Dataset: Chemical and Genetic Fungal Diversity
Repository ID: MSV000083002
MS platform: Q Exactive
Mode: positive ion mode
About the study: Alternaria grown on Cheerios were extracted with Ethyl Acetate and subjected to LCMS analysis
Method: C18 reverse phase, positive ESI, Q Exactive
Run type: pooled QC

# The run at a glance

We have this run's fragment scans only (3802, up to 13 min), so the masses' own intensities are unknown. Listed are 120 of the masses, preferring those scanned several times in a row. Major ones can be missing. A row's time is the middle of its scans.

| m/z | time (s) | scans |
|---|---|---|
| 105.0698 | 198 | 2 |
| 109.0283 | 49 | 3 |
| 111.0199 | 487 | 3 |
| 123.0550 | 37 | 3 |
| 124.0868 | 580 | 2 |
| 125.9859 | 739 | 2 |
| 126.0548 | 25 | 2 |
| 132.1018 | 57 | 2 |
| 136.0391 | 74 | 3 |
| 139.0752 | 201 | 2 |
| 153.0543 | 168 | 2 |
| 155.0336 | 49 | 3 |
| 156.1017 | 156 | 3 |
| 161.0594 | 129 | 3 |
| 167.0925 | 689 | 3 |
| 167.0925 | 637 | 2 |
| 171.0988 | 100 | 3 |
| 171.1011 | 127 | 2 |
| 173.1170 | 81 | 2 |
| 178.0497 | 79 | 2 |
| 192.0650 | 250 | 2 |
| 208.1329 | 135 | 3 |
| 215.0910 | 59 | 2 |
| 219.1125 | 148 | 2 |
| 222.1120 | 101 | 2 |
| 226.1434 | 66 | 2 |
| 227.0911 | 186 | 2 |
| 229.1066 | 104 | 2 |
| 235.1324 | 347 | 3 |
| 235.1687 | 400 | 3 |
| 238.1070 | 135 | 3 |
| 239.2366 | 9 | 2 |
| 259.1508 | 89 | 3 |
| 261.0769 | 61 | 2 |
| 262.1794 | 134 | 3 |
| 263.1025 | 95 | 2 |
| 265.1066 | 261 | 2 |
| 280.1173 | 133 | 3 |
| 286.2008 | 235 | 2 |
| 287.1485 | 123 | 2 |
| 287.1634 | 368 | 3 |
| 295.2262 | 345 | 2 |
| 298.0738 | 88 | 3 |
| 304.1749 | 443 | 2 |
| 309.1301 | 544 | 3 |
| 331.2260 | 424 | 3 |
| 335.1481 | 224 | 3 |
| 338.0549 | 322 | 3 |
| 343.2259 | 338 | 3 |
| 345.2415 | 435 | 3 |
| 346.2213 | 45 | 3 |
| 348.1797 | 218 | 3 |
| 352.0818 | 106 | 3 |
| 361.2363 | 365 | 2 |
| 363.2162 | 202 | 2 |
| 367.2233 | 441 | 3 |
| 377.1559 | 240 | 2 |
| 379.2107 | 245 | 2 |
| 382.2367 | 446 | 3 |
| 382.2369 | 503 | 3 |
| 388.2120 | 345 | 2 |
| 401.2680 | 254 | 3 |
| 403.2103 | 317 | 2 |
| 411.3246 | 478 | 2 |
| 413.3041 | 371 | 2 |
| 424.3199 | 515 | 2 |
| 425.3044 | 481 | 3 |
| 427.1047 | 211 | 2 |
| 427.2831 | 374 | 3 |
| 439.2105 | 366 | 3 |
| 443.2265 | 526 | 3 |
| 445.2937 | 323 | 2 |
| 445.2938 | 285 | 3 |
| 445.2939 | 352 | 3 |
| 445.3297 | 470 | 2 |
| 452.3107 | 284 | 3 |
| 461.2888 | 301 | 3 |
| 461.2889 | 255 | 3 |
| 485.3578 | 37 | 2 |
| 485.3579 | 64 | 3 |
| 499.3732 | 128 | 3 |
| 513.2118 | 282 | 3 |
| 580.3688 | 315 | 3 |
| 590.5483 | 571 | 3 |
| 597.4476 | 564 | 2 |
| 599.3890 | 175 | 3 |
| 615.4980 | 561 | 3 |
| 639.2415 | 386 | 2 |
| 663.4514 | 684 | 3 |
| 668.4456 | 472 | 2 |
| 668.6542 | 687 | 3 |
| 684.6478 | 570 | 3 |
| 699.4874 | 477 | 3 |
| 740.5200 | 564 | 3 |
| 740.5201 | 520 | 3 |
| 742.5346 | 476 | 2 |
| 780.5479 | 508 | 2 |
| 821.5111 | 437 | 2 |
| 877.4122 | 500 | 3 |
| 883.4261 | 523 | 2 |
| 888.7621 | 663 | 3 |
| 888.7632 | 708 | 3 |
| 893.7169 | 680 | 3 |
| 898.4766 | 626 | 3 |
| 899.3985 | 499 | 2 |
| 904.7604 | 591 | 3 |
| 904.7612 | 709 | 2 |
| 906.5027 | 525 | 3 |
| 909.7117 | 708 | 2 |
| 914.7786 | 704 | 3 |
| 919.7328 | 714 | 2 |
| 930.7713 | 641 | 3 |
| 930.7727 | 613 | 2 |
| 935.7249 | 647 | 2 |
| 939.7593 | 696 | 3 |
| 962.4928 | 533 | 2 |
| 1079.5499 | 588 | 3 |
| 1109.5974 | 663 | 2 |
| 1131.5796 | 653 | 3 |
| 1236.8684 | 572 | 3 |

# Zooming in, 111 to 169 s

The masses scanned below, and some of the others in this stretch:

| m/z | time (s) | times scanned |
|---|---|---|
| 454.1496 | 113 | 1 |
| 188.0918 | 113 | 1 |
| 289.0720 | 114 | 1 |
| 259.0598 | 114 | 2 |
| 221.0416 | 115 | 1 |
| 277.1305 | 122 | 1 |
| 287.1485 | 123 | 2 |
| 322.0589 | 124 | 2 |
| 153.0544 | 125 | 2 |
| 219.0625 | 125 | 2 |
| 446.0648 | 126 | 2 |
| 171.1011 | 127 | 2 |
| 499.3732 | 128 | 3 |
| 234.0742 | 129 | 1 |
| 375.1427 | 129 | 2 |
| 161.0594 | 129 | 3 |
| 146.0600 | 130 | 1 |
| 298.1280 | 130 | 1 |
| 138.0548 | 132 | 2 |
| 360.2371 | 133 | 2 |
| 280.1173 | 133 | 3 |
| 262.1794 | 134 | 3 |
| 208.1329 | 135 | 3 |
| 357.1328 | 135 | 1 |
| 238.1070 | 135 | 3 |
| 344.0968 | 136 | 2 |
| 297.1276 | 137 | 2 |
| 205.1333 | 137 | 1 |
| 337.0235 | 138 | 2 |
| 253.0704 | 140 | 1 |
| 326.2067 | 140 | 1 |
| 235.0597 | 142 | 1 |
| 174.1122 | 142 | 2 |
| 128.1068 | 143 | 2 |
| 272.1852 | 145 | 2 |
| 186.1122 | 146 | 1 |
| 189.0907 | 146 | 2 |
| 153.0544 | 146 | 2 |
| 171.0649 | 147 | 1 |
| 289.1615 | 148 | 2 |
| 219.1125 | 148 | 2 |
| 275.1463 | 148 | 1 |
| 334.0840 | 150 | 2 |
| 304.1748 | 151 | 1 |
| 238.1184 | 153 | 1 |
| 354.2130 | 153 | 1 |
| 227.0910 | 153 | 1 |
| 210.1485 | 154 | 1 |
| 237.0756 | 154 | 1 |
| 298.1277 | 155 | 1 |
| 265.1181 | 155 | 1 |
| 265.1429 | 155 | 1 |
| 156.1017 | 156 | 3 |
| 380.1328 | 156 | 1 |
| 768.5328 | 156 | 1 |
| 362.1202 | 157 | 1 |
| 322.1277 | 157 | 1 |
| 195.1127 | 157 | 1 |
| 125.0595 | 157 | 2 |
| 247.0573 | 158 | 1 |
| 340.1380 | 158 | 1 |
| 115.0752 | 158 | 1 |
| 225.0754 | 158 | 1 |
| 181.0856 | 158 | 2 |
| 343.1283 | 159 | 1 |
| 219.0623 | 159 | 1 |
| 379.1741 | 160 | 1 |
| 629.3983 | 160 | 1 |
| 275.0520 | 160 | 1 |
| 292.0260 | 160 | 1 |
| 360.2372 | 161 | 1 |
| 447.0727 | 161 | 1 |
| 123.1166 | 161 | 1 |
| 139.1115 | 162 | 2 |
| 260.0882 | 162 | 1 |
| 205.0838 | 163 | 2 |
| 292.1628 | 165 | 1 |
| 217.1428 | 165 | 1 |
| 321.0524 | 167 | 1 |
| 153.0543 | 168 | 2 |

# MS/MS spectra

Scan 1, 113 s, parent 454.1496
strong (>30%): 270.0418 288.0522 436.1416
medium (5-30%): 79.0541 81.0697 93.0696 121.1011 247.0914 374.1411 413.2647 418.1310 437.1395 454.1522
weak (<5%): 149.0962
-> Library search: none. No confident formula. Small ions: 121.1011 C9H13+, 93.0696 C7H9+, 81.0697 C6H9+, 79.0541 C6H7+.

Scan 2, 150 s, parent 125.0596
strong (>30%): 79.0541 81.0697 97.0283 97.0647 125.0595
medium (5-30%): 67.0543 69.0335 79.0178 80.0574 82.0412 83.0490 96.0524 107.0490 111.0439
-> The ion is C7H9O2+. (p = 1.00).
Peak formulas, by exact mass: 67.0543 = C5H7+ (loss of C2H2O2) | 69.0335 = C4H5O+ (loss of C3H4O) | 79.0178 = C5H3O+ (loss of C2H6O) | 79.0541 = C6H7+ (loss of CH2O2) | 81.0697 = C6H9+ (loss of CO2) | 83.0490 = C5H7O+ (loss of C2H2O) | 97.0283 = C5H5O2+ (loss of C2H4) | 97.0647 = C6H9O+ (loss of CO) | 107.0490 = C7H7O+ (loss of H2O) | 111.0439 = C6H7O2+ (loss of CH2) | 125.0595 = C7H9O2+ (precursor)

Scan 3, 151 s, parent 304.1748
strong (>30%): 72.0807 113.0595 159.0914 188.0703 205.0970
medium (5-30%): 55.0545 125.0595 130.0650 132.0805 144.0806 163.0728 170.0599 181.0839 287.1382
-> The ion is C14H26NO6+. (p = 0.91).
Peak formulas, by exact mass: 55.0545 = C4H7+ | 113.0595 = C6H9O2+ | 125.0595 = C7H9O2+ | 188.0703 = C11H10NO2+

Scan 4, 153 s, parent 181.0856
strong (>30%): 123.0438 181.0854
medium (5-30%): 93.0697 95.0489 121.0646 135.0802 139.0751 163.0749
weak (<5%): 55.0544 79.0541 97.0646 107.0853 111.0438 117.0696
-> The ion is C10H13O3+. (p = 1.00).
Peak formulas, by exact mass: 55.0544 = C4H7+ | 79.0541 = C6H7+ | 93.0697 = C7H9+ (loss of C3H4O3) | 95.0489 = C6H7O+ (loss of C4H6O2) | 97.0646 = C6H9O+ (loss of C4H4O2) | 107.0853 = C8H11+ (loss of C2H2O3) | 111.0438 = C6H7O2+ (loss of C4H6O) | 117.0696 = C9H9+ (loss of CH2O2 + H2O) | 121.0646 = C8H9O+ (loss of C2H4O2) | 123.0438 = C7H7O2+ (loss of C3H6O) | 135.0802 = C9H11O+ (loss of CH2O2) | 139.0751 = C8H11O2+ (loss of C2H2O) | 163.0749 = C10H11O2+ (loss of H2O) | 181.0854 = C10H13O3+ (precursor)

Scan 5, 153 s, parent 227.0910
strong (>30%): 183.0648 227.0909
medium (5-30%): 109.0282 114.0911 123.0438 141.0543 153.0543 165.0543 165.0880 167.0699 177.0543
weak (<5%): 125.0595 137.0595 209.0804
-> C11H15O5+; most likely C11H14O5 as [M+H]+. No structure assigned. (p = 0.92).
Candidates for C11H14O5 [M+H]+, with the chance of each: 11% pyrenocine B, COc1cc(=O)oc(C)c1C(=O)CC(C)O | 7% Sarracenin, COC(=O)C1=COC2OC3CC1C2C(C)O3 | 4% Isochlamydosporol, COc1cc(=O)oc2c1C(O)OC(C)C2C | 3% pyrenocine S, COc1cc(=O)oc2c1COC(C)C2(C)O | 75% not listed
Peak formulas, by exact mass: 109.0282 = C6H5O2+ | 123.0438 = C7H7O2+ | 125.0595 = C7H9O2+ | 137.0595 = C8H9O2+ (loss of C3H6O3) | 141.0543 = C7H9O3+ (loss of C4H6O2) | 153.0543 = C8H9O3+ (loss of C3H6O2) | 165.0543 = C9H9O3+ (loss of C2H6O2) | 167.0699 = C9H11O3+ (loss of C2H4O2) | 177.0543 = C10H9O3+ | 183.0648 = C9H11O4+ (loss of C2H4O) | 209.0804 = C11H13O4+ (loss of H2O) | 227.0909 = C11H15O5+ (precursor)

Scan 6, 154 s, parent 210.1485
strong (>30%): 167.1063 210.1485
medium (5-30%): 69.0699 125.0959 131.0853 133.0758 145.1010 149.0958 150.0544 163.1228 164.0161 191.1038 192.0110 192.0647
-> The ion is C12H20NO2+. A better scan would help confirm this. (p = 0.97).
Peak formulas, by exact mass: 69.0699 = C5H9+ | 125.0959 = C8H13O+ (loss of C4H7NO) | 131.0853 = C10H11+ | 145.1010 = C11H13+ | 149.0958 = C10H13O+ (loss of C2H7NO) | 167.1063 = C10H15O2+ (loss of C2H5N) | 210.1485 = C12H20NO2+ (precursor)

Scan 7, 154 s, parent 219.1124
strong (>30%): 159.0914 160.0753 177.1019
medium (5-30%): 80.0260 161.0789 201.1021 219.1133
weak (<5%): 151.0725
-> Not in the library, but it fragments like C5:0 Serotonin (CCCCC(=O)NCCc1c[nH]c2ccc(O)cc12) offset by -42.0470 = -C3H6. (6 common, 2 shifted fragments) So [M+H]+ of C12H14N2O2. The formula is firmer than the structure.
Peak formulas, by exact mass: 159.0914 = C10H11N2+ (loss of C2H4O2) | 160.0753 = C10H10NO+ (loss of C2H5NO) | 177.1019 = C10H13N2O+ (loss of C2H2O) | 201.1021 = C12H13N2O+ (loss of H2O) | 219.1133 = C12H15N2O2+ (precursor)

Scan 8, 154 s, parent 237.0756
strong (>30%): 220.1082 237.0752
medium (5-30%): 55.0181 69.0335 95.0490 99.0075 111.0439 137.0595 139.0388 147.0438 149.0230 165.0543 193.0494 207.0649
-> C12H13O5+; most likely C12H12O5 as [M+H]+. No structure assigned. (p = 0.75).
Candidates for C12H12O5 [M+H]+, with the chance of each: 22% Radicinin, CC=Cc1cc2c(c(=O)o1)C(=O)C(O)C(C)O2 | 78% not listed
Peak formulas, by exact mass: 55.0181 = C3H3O+ | 69.0335 = C4H5O+ | 95.0490 = C6H7O+ | 99.0075 = C4H3O3+ | 111.0439 = C6H7O2+ | 137.0595 = C8H9O2+ | 139.0388 = C7H7O3+ (loss of C5H6O2) | 147.0438 = C9H7O2+ (loss of C3H6O3) | 149.0230 = C8H5O3+ (loss of C4H8O2) | 165.0543 = C9H9O3+ (loss of C3H4O2) | 193.0494 = C10H9O4+ (loss of C2H4O) | 207.0649 = C11H11O4+ (loss of CH2O) | 237.0752 = C12H13O5+ (precursor)

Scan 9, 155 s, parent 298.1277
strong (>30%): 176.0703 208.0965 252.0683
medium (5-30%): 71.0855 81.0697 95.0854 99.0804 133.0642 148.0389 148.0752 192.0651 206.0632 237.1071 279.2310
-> Best ion formula, uncertain: C14H20NO6+. (p = 0.77).
Peak formulas, by exact mass: 71.0855 = C5H11+ | 81.0697 = C6H9+ | 95.0854 = C7H11+ | 99.0804 = C6H11O+ | 133.0642 = C9H9O+ | 148.0389 = C8H6NO2+ | 148.0752 = C9H10NO+ | 176.0703 = C10H10NO2+ | 192.0651 = C10H10NO3+ | 208.0965 = C11H14NO3+ (loss of C3H6O3)

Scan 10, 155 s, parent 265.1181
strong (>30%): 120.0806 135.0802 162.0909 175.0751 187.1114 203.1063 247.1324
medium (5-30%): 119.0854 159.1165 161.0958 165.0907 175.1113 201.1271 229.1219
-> C13H17N2O4+; most likely C13H16N2O4 as [M+H]+. No structure assigned. (p = 0.95). Likely class: Carboxylic acids and derivatives.
Candidates for C13H16N2O4 [M+H]+, with the chance of each: 19% 2-[[(2S)-2-acetamido-3-phenylpropanoyl]amino]acetic acid, CC(=O)NC(Cc1ccccc1)C(=O)NCC(=O)O | 6% 2-[(2-acetamidoacetyl)amino]-3-phenylpropanoic acid, CC(=O)NCC(=O)NC(Cc1ccccc1)C(=O)O | 75% not listed
Peak formulas, by exact mass: 119.0854 = C9H11+ | 120.0806 = C8H10N+ | 135.0802 = C9H11O+ | 159.1165 = C12H15+ | 161.0958 = C11H13O+ | 162.0909 = C10H12NO+ | 165.0907 = C10H13O2+ | 175.0751 = C11H11O2+ (loss of C2H6N2O2) | 175.1113 = C12H15O+ (loss of CH2N2O3)

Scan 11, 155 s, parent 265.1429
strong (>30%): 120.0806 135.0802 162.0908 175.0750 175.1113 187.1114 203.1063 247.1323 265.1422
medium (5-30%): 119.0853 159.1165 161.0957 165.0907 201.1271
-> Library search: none. No confident formula. Losses from the precursor: H2O to 247.1323, CH2O2 + H2O to 201.1271, C6H10O4 to 119.0853. Small ions: 159.1165 C12H15+, 135.0802 C9H11O+, 120.0806 C8H10N+, 119.0853 C9H11+. Often a marker: 120.0806 (phenylalanine immonium); isomers are possible.

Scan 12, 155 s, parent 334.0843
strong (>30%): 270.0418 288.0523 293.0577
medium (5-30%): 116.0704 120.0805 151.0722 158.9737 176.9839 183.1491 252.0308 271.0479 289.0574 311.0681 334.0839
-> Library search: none. No confident formula. Small ions: 120.0805 C8H10N+, 116.0704 C5H10NO2+.

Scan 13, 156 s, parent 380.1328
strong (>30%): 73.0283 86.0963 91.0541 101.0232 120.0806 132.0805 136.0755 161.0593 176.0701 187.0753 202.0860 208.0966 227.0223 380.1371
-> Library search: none. Tentative formulas, best first: C18H22NO8+ 0.76. If C18H22NO8+: assigned ions: 208.0966 C11H14NO3+, 202.0860 C12H12NO2+, 187.0753 C12H11O2+, 176.0701 C10H10NO2+, 161.0593 C10H9O2+, 101.0232 C4H5O3+, 91.0541 C7H7+, 73.0283 C3H5O2+.

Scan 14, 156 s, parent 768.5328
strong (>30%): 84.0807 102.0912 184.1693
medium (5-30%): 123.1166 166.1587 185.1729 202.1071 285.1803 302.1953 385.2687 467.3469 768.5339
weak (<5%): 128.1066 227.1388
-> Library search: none. No confident formula. Small ions: 166.1587 C11H20N+, 123.1166 C9H15+, 102.0912 C5H12NO+, 84.0807 C5H10N+. Often a marker: 84.0807 (lysine or pipecolate immonium); isomers are possible.

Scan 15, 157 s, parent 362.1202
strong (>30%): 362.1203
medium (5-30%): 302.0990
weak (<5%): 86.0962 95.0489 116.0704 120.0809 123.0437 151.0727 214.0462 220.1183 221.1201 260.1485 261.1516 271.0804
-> C16H21NNaO7+; most likely C16H21NO7 as [M+Na]+. No structure assigned. This ion alone may not settle the call. (p = 0.91).
Peak formulas, by exact mass: 86.0962 = C5H12N+ | 95.0489 = C6H7O+ | 116.0704 = C5H10NO2+ | 120.0809 = C8H10N+ | 123.0437 = C7H7O2+ | 151.0727 = C7H12NaO2+ | 214.0462 = C10H9NNaO3+ | 220.1183 = C9H18NO5+ | 271.0804 = C12H15O7+ (loss of C4H6NNa) | 302.0990 = C14H17NNaO5+ (loss of C2H4O2) | 362.1203 = C16H21NNaO7+ (precursor)

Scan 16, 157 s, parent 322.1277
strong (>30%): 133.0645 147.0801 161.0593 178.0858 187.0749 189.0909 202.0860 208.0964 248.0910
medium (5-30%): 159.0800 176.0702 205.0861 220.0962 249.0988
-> The ion is C16H20NO6+. (p = 0.99).
Peak formulas, by exact mass: 133.0645 = C9H9O+ | 147.0801 = C10H11O+ | 159.0800 = C11H11O+ | 161.0593 = C10H9O2+ | 176.0702 = C10H10NO2+ | 178.0858 = C10H12NO2+ | 187.0749 = C12H11O2+ | 189.0909 = C12H13O2+ | 202.0860 = C12H12NO2+ | 205.0861 = C12H13O3+ | 208.0964 = C11H14NO3+ | 220.0962 = C12H14NO3+ | 248.0910 = C13H14NO4+ (loss of C3H6O2) | 249.0988 = C13H15NO4+•

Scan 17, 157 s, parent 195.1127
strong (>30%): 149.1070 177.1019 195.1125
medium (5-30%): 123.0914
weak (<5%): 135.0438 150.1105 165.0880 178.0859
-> The ion is C10H15N2O2+. (p = 0.99).
Candidates for C10H14N2O2 [M+H]+, with the chance of each: 11% 3-ethyl-4-(1H-imidazol-5-ylmethyl)oxolan-2-one, CCC1C(=O)OCC1Cc1cnc[nH]1 | 7% Laccarin, CC(O)=C1C(O)=NC2C1=NCCC2C | 4% 3-(4,5,6,7-tetrahydro-1H-benzimidazol-2-yl)propanoic acid, O=C(O)CCc1nc2c([nH]1)CCCC2 | 78% not listed
Peak formulas, by exact mass: 123.0914 = C7H11N2+ (loss of C3H4O2) | 135.0438 = C8H7O2+ (loss of C2H8N2) | 149.1070 = C9H13N2+ (loss of CH2O2) | 177.1019 = C10H13N2O+ (loss of H2O) | 178.0859 = C10H12NO2+ (loss of NH3) | 195.1125 = C10H15N2O2+ (precursor)

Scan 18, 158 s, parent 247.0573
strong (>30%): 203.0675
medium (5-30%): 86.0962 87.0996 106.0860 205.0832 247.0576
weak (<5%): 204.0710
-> Best ion formula, uncertain: C11H12NaO5+. (p = 0.66).
Peak formulas, by exact mass: 203.0675 = C10H12NaO3+ (loss of CO2) | 247.0576 = C11H12NaO5+ (precursor)

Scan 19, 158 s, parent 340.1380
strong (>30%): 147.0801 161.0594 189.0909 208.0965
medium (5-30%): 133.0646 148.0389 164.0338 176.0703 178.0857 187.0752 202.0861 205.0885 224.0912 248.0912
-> Comes out with scan 15, and together they fit one molecule, C16H21NO7, as [M+Na]+ there and [M+H]+ here. That would make the ion C16H22NO7+.
Peak formulas, by exact mass: 133.0646 = C9H9O+ | 147.0801 = C10H11O+ | 148.0389 = C8H6NO2+ | 161.0594 = C10H9O2+ | 164.0338 = C8H6NO3+ | 176.0703 = C10H10NO2+ | 178.0857 = C10H12NO2+ | 187.0752 = C12H11O2+ | 189.0909 = C12H13O2+ | 202.0861 = C12H12NO2+ | 205.0885 = C15H11N+• | 208.0965 = C11H14NO3+ | 224.0912 = C11H14NO4+ | 248.0912 = C13H14NO4+ (loss of C3H8O3)

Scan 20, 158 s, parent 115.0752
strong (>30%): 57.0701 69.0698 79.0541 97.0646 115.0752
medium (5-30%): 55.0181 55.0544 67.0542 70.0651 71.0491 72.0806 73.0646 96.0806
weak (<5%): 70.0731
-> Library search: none. No confident formula. Losses from the precursor: H2O to 97.0646, 2 H2O to 79.0541, CH2O2 to 69.0698, C2H4O2 to 55.0544. Small ions: 97.0646 C6H9O+, 73.0646 C4H9O+, 71.0491 C4H7O+, 70.0651 C4H8N+, 69.0698 C5H9+, 67.0542 C5H7+, 57.0701 C4H9+, 55.0544 C4H7+, 55.0181 C3H3O+.

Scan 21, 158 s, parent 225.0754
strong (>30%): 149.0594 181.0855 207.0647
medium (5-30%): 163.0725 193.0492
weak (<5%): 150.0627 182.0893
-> C11H13O5+; most likely C11H12O5 as [M+H]+. No structure assigned. (p = 0.99).
Peak formulas, by exact mass: 149.0594 = C9H9O2+ (loss of C2H4O3) | 181.0855 = C10H13O3+ (loss of CO2) | 193.0492 = C10H9O4+ (loss of CH4O) | 207.0647 = C11H11O4+ (loss of H2O)

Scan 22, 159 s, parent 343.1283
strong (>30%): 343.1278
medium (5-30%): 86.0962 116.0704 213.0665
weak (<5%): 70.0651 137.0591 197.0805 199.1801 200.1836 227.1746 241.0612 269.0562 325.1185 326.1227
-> C18H19N2O5+; most likely C18H18N2O5 as [M+H]+. No structure assigned. A better scan would help confirm this. (p = 0.71).
Peak formulas, by exact mass: 70.0651 = C4H8N+ | 86.0962 = C5H12N+ | 116.0704 = C5H10NO2+ | 137.0591 = C8H9O2+ | 197.0805 = C10H13O4+ | 241.0612 = C13H9N2O3+ | 269.0562 = C14H9N2O4+ (loss of C4H10O) | 325.1185 = C18H17N2O4+ (loss of H2O) | 343.1278 = C18H19N2O5+ (precursor)

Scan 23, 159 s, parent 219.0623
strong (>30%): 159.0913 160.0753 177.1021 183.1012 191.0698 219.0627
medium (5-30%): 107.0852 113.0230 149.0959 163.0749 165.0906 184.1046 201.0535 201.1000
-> Best ion formula, uncertain: C10H12NaO4+. Some main peaks are unassigned, so the spectrum may be mixed.

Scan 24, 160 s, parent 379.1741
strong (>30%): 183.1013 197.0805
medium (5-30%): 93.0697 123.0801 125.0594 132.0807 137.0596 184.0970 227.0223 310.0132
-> C20H27O7+; most likely C20H26O7 as [M+H]+. No structure assigned. (p = 0.80).
Candidates for C20H26O7 [M+H]+, with the chance of each: 21% CC(=O)CC1CCCC=CC(=O)OC(CC(C)=O)CCC(=O)C=CC(=O)O1 (in silico) | 79% not listed
Peak formulas, by exact mass: 93.0697 = C7H9+ | 123.0801 = C8H11O+ | 125.0594 = C7H9O2+ | 137.0596 = C8H9O2+ | 183.1013 = C10H15O3+ | 197.0805 = C10H13O4+

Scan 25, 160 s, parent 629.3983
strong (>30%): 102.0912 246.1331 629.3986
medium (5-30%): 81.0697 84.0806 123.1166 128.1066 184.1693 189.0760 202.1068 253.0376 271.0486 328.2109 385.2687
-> Best ion formula, uncertain: C32H57N2O10+. (p = 0.60).
Candidates for C32H56N2O10 [M+H]+, with the chance of each: 14% CC1(C)CC(OC(=O)CCC(=O)OCCOC(=O)CCC(=O)OC2CC(C)(C)N(CCO)C(C)(C)C2)CC(C)(C)N1CCO (in silico) | 86% not listed
Peak formulas, by exact mass: 81.0697 = C6H9+ | 84.0806 = C5H10N+ | 102.0912 = C5H12NO+ | 123.1166 = C9H15+ | 128.1066 = C7H14NO+ | 184.1693 = C11H22NO+ | 189.0760 = C8H13O5+ | 202.1068 = C9H16NO4+ | 246.1331 = C11H20NO5+ | 328.2109 = C17H30NO5+ | 385.2687 = C20H37N2O5+ | 629.3986 = C32H57N2O10+ (precursor)

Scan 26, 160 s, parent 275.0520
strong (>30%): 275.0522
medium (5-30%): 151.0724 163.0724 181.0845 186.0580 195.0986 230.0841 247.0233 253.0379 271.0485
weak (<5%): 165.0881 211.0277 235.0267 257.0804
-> The ion is C12H12NaO6+. A better scan would help confirm this.

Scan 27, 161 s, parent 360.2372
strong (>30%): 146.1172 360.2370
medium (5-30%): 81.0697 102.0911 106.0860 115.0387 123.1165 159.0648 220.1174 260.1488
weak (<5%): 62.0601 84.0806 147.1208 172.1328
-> C18H34NO6+; most likely C18H33NO6 as [M+H]+. No structure assigned. (p = 0.98).
Candidates for C18H33NO6 [M+H]+, with the chance of each: 4% COC(=O)CCC(=O)OC1CC(C)(C)N(OCC(C)(C)O)C(C)(C)C1 | 3% CC(C)(O)CON1C(C)(C)CC(OC(=O)CCCC(=O)O)CC1(C)C | 3% CC1(C)CC(O)CC(C)(C)N1CCOCCOC(=O)CCCC(=O)O (in silico) | 90% not listed
Peak formulas, by exact mass: 62.0601 = C2H8NO+ | 81.0697 = C6H9+ | 84.0806 = C5H10N+ | 102.0911 = C5H12NO+ | 106.0860 = C4H12NO2+ | 115.0387 = C5H7O3+ | 123.1165 = C9H15+ | 146.1172 = C7H16NO2+ | 159.0648 = C7H11O4+ | 172.1328 = C9H18NO2+ | 220.1174 = C9H18NO5+ | 260.1488 = C12H22NO5+ | 360.2370 = C18H34NO6+ (precursor)

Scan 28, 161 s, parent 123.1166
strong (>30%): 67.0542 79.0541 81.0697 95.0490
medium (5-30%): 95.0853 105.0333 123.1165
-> The ion is C9H15+. (p = 0.98).
Peak formulas, by exact mass: 67.0542 = C5H7+ (loss of C4H8) | 79.0541 = C6H7+ (loss of C3H8) | 81.0697 = C6H9+ (loss of C3H6) | 95.0853 = C7H11+ (loss of C2H4) | 123.1165 = C9H15+ (precursor)

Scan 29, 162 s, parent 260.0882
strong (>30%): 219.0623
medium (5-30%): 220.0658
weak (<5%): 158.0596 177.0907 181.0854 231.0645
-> Best ion formula, uncertain: C12H15NNaO4+. A better scan would help confirm this. (p = 0.83).
Candidates for C12H15NO4 [M+Na]+, with the chance of each: 18% Ethopabate, CCOc1cc(NC(C)=O)ccc1C(=O)OC | 82% not listed
Peak formulas, by exact mass: 158.0596 = C10H8NO+ | 177.0907 = C11H13O2+ (loss of CH2NNaO2) | 181.0854 = C10H13O3+ (loss of C2H2NNaO) | 219.0623 = C10H12NaO4+ (loss of C2H3N)

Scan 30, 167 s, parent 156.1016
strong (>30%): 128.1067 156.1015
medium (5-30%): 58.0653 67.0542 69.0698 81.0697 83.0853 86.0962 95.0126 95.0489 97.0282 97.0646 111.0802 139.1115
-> [M+H]+ of C8H13NO2; a weak lead is Bemegride, CCC1(C)CC(=O)NC(=O)C1 or something close to it. (p = 0.56).
Candidates for C8H13NO2 [M+H]+, with the chance of each: 36% Bemegride, CCC1(C)CC(=O)NC(=O)C1 | 5% 3,3-diethylpyrrolidine-2,5-dione, CCC1(CC)CC(=O)NC1=O | 59% not listed
Peak formulas, by exact mass: 58.0653 = C3H8N+ (loss of C5H6O2) | 67.0542 = C5H7+ (loss of C3H7NO2) | 69.0698 = C5H9+ (loss of C3H5NO2) | 81.0697 = C6H9+ (loss of C2H5NO2) | 83.0853 = C6H11+ (loss of C2H3NO2) | 86.0962 = C5H12N+ (loss of C3H2O2) | 95.0489 = C6H7O+ (loss of C2H7NO) | 97.0282 = C5H5O2+ (loss of C3H9N) | 97.0646 = C6H9O+ (loss of C2H5NO) | 111.0802 = C7H11O+ (loss of CH3NO) | 128.1067 = C7H14NO+ (loss of CO) | 156.1015 = C8H14NO2+ (precursor)

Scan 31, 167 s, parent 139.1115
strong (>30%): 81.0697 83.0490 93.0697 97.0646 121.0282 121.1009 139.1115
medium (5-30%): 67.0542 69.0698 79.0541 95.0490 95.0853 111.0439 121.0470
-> C9H15O+; most likely C9H14O as [M+H]+. No structure assigned. (p = 0.91).
Peak formulas, by exact mass: 67.0542 = C5H7+ (loss of C4H8O) | 69.0698 = C5H9+ (loss of C4H6O) | 79.0541 = C6H7+ (loss of C3H8O) | 81.0697 = C6H9+ (loss of C3H6O) | 83.0490 = C5H7O+ (loss of C4H8) | 93.0697 = C7H9+ (loss of C2H6O) | 95.0490 = C6H7O+ (loss of C3H8) | 95.0853 = C7H11+ (loss of C2H4O) | 97.0646 = C6H9O+ (loss of C3H6) | 121.1009 = C9H13+ (loss of H2O) | 139.1115 = C9H15O+ (precursor)

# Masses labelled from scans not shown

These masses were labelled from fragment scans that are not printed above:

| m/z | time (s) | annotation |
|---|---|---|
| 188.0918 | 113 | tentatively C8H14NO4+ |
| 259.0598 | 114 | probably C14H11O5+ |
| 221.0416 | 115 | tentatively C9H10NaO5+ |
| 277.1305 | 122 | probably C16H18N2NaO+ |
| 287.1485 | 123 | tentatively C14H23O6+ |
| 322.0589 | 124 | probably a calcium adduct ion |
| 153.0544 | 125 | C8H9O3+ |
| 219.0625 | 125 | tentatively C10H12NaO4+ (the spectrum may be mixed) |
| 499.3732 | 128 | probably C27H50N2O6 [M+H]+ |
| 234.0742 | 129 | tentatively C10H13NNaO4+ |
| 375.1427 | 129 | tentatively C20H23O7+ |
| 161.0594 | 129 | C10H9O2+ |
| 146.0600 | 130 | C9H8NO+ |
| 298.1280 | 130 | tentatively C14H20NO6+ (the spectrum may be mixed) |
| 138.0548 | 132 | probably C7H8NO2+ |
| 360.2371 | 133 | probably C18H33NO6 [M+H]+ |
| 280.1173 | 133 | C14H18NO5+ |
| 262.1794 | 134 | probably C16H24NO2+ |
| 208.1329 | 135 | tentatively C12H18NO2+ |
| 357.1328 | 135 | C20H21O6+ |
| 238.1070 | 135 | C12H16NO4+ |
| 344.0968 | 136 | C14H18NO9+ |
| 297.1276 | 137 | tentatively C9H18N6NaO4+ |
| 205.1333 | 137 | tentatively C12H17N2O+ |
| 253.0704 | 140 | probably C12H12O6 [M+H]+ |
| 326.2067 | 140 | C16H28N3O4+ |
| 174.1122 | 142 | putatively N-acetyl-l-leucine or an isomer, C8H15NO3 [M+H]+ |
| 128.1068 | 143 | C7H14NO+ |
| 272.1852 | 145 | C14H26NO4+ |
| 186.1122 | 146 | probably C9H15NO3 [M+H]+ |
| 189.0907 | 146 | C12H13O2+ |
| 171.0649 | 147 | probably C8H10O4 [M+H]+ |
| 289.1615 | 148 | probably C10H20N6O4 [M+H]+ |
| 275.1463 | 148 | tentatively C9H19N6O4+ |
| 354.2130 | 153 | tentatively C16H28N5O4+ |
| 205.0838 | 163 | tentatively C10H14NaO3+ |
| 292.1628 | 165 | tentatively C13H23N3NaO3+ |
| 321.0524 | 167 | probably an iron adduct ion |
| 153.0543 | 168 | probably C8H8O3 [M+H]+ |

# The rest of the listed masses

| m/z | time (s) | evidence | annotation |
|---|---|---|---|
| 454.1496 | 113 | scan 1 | unlabelled |
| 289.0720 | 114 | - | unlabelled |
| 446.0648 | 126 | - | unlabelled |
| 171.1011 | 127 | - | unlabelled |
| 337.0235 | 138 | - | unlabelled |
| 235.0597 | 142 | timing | probably [M+H-H2O]+ of the molecule that gives 253.0704 (C12H12O6) |
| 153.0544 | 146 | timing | probably [M+H-H2O]+ of the molecule that gives 171.0649 (C8H10O4) |
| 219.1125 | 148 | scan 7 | probably C12H14N2O2 [M+H]+ |
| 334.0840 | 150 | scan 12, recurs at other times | unlabelled (perhaps background, or a peak's tail) |
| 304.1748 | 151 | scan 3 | C14H26NO6+ |
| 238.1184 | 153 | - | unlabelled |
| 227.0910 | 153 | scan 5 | probably C11H14O5 [M+H]+ |
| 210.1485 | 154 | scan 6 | probably C12H20NO2+ |
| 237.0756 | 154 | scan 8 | probably C12H12O5 [M+H]+ |
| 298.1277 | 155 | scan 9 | tentatively C14H20NO6+ |
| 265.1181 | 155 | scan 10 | probably C13H16N2O4 [M+H]+ |
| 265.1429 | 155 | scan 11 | unlabelled |
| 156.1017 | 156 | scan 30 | tentatively Bemegride or an isomer, C8H13NO2 [M+H]+ |
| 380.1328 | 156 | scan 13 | unlabelled |
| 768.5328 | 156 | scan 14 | unlabelled |
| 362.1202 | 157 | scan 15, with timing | probably [M+Na]+ of the molecule that gives 340.1380 (C16H21NO7) |
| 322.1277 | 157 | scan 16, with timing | probably [M+H-H2O]+ of the molecule that gives 340.1380 (C16H21NO7) |
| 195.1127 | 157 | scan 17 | C10H15N2O2+ |
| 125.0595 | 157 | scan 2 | C7H9O2+ |
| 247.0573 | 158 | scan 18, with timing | probably [M+Na]+ of the molecule that gives 225.0754 (C11H12O5) |
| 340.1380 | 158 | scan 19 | probably C16H21NO7 [M+H]+ |
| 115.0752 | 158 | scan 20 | unlabelled |
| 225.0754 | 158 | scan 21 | probably C11H12O5 [M+H]+ |
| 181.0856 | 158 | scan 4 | C10H13O3+ |
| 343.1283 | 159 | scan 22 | probably C18H18N2O5 [M+H]+ |
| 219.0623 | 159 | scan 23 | tentatively C10H12NaO4+ (the spectrum may be mixed) |
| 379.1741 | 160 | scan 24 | probably C20H26O7 [M+H]+ |
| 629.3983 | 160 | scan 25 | tentatively C32H57N2O10+ |
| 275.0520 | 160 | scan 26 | probably C12H12NaO6+ |
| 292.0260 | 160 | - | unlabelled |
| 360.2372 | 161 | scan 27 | probably C18H33NO6 [M+H]+ |
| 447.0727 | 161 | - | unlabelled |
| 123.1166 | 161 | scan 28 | C9H15+ |
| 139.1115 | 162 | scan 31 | probably C9H14O [M+H]+ |
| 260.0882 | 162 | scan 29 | tentatively C12H15NNaO4+ |
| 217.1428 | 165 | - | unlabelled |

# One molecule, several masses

- At 140 s, 2 masses probably come from one molecule, C12H12O6: 253.0704 [M+H]+ and 235.0597 [M+H-H2O]+.
- At 147 s, 2 masses probably come from one molecule, C8H10O4: 171.0649 [M+H]+ and 153.0544 [M+H-H2O]+.
- At 158 s, 3 masses probably come from one molecule, C16H21NO7: 340.1380 [M+H]+, 362.1202 [M+Na]+ and 322.1277 [M+H-H2O]+.
- At 158 s, 2 masses probably come from one molecule, C11H12O5: 225.0754 [M+H]+ and 247.0573 [M+Na]+.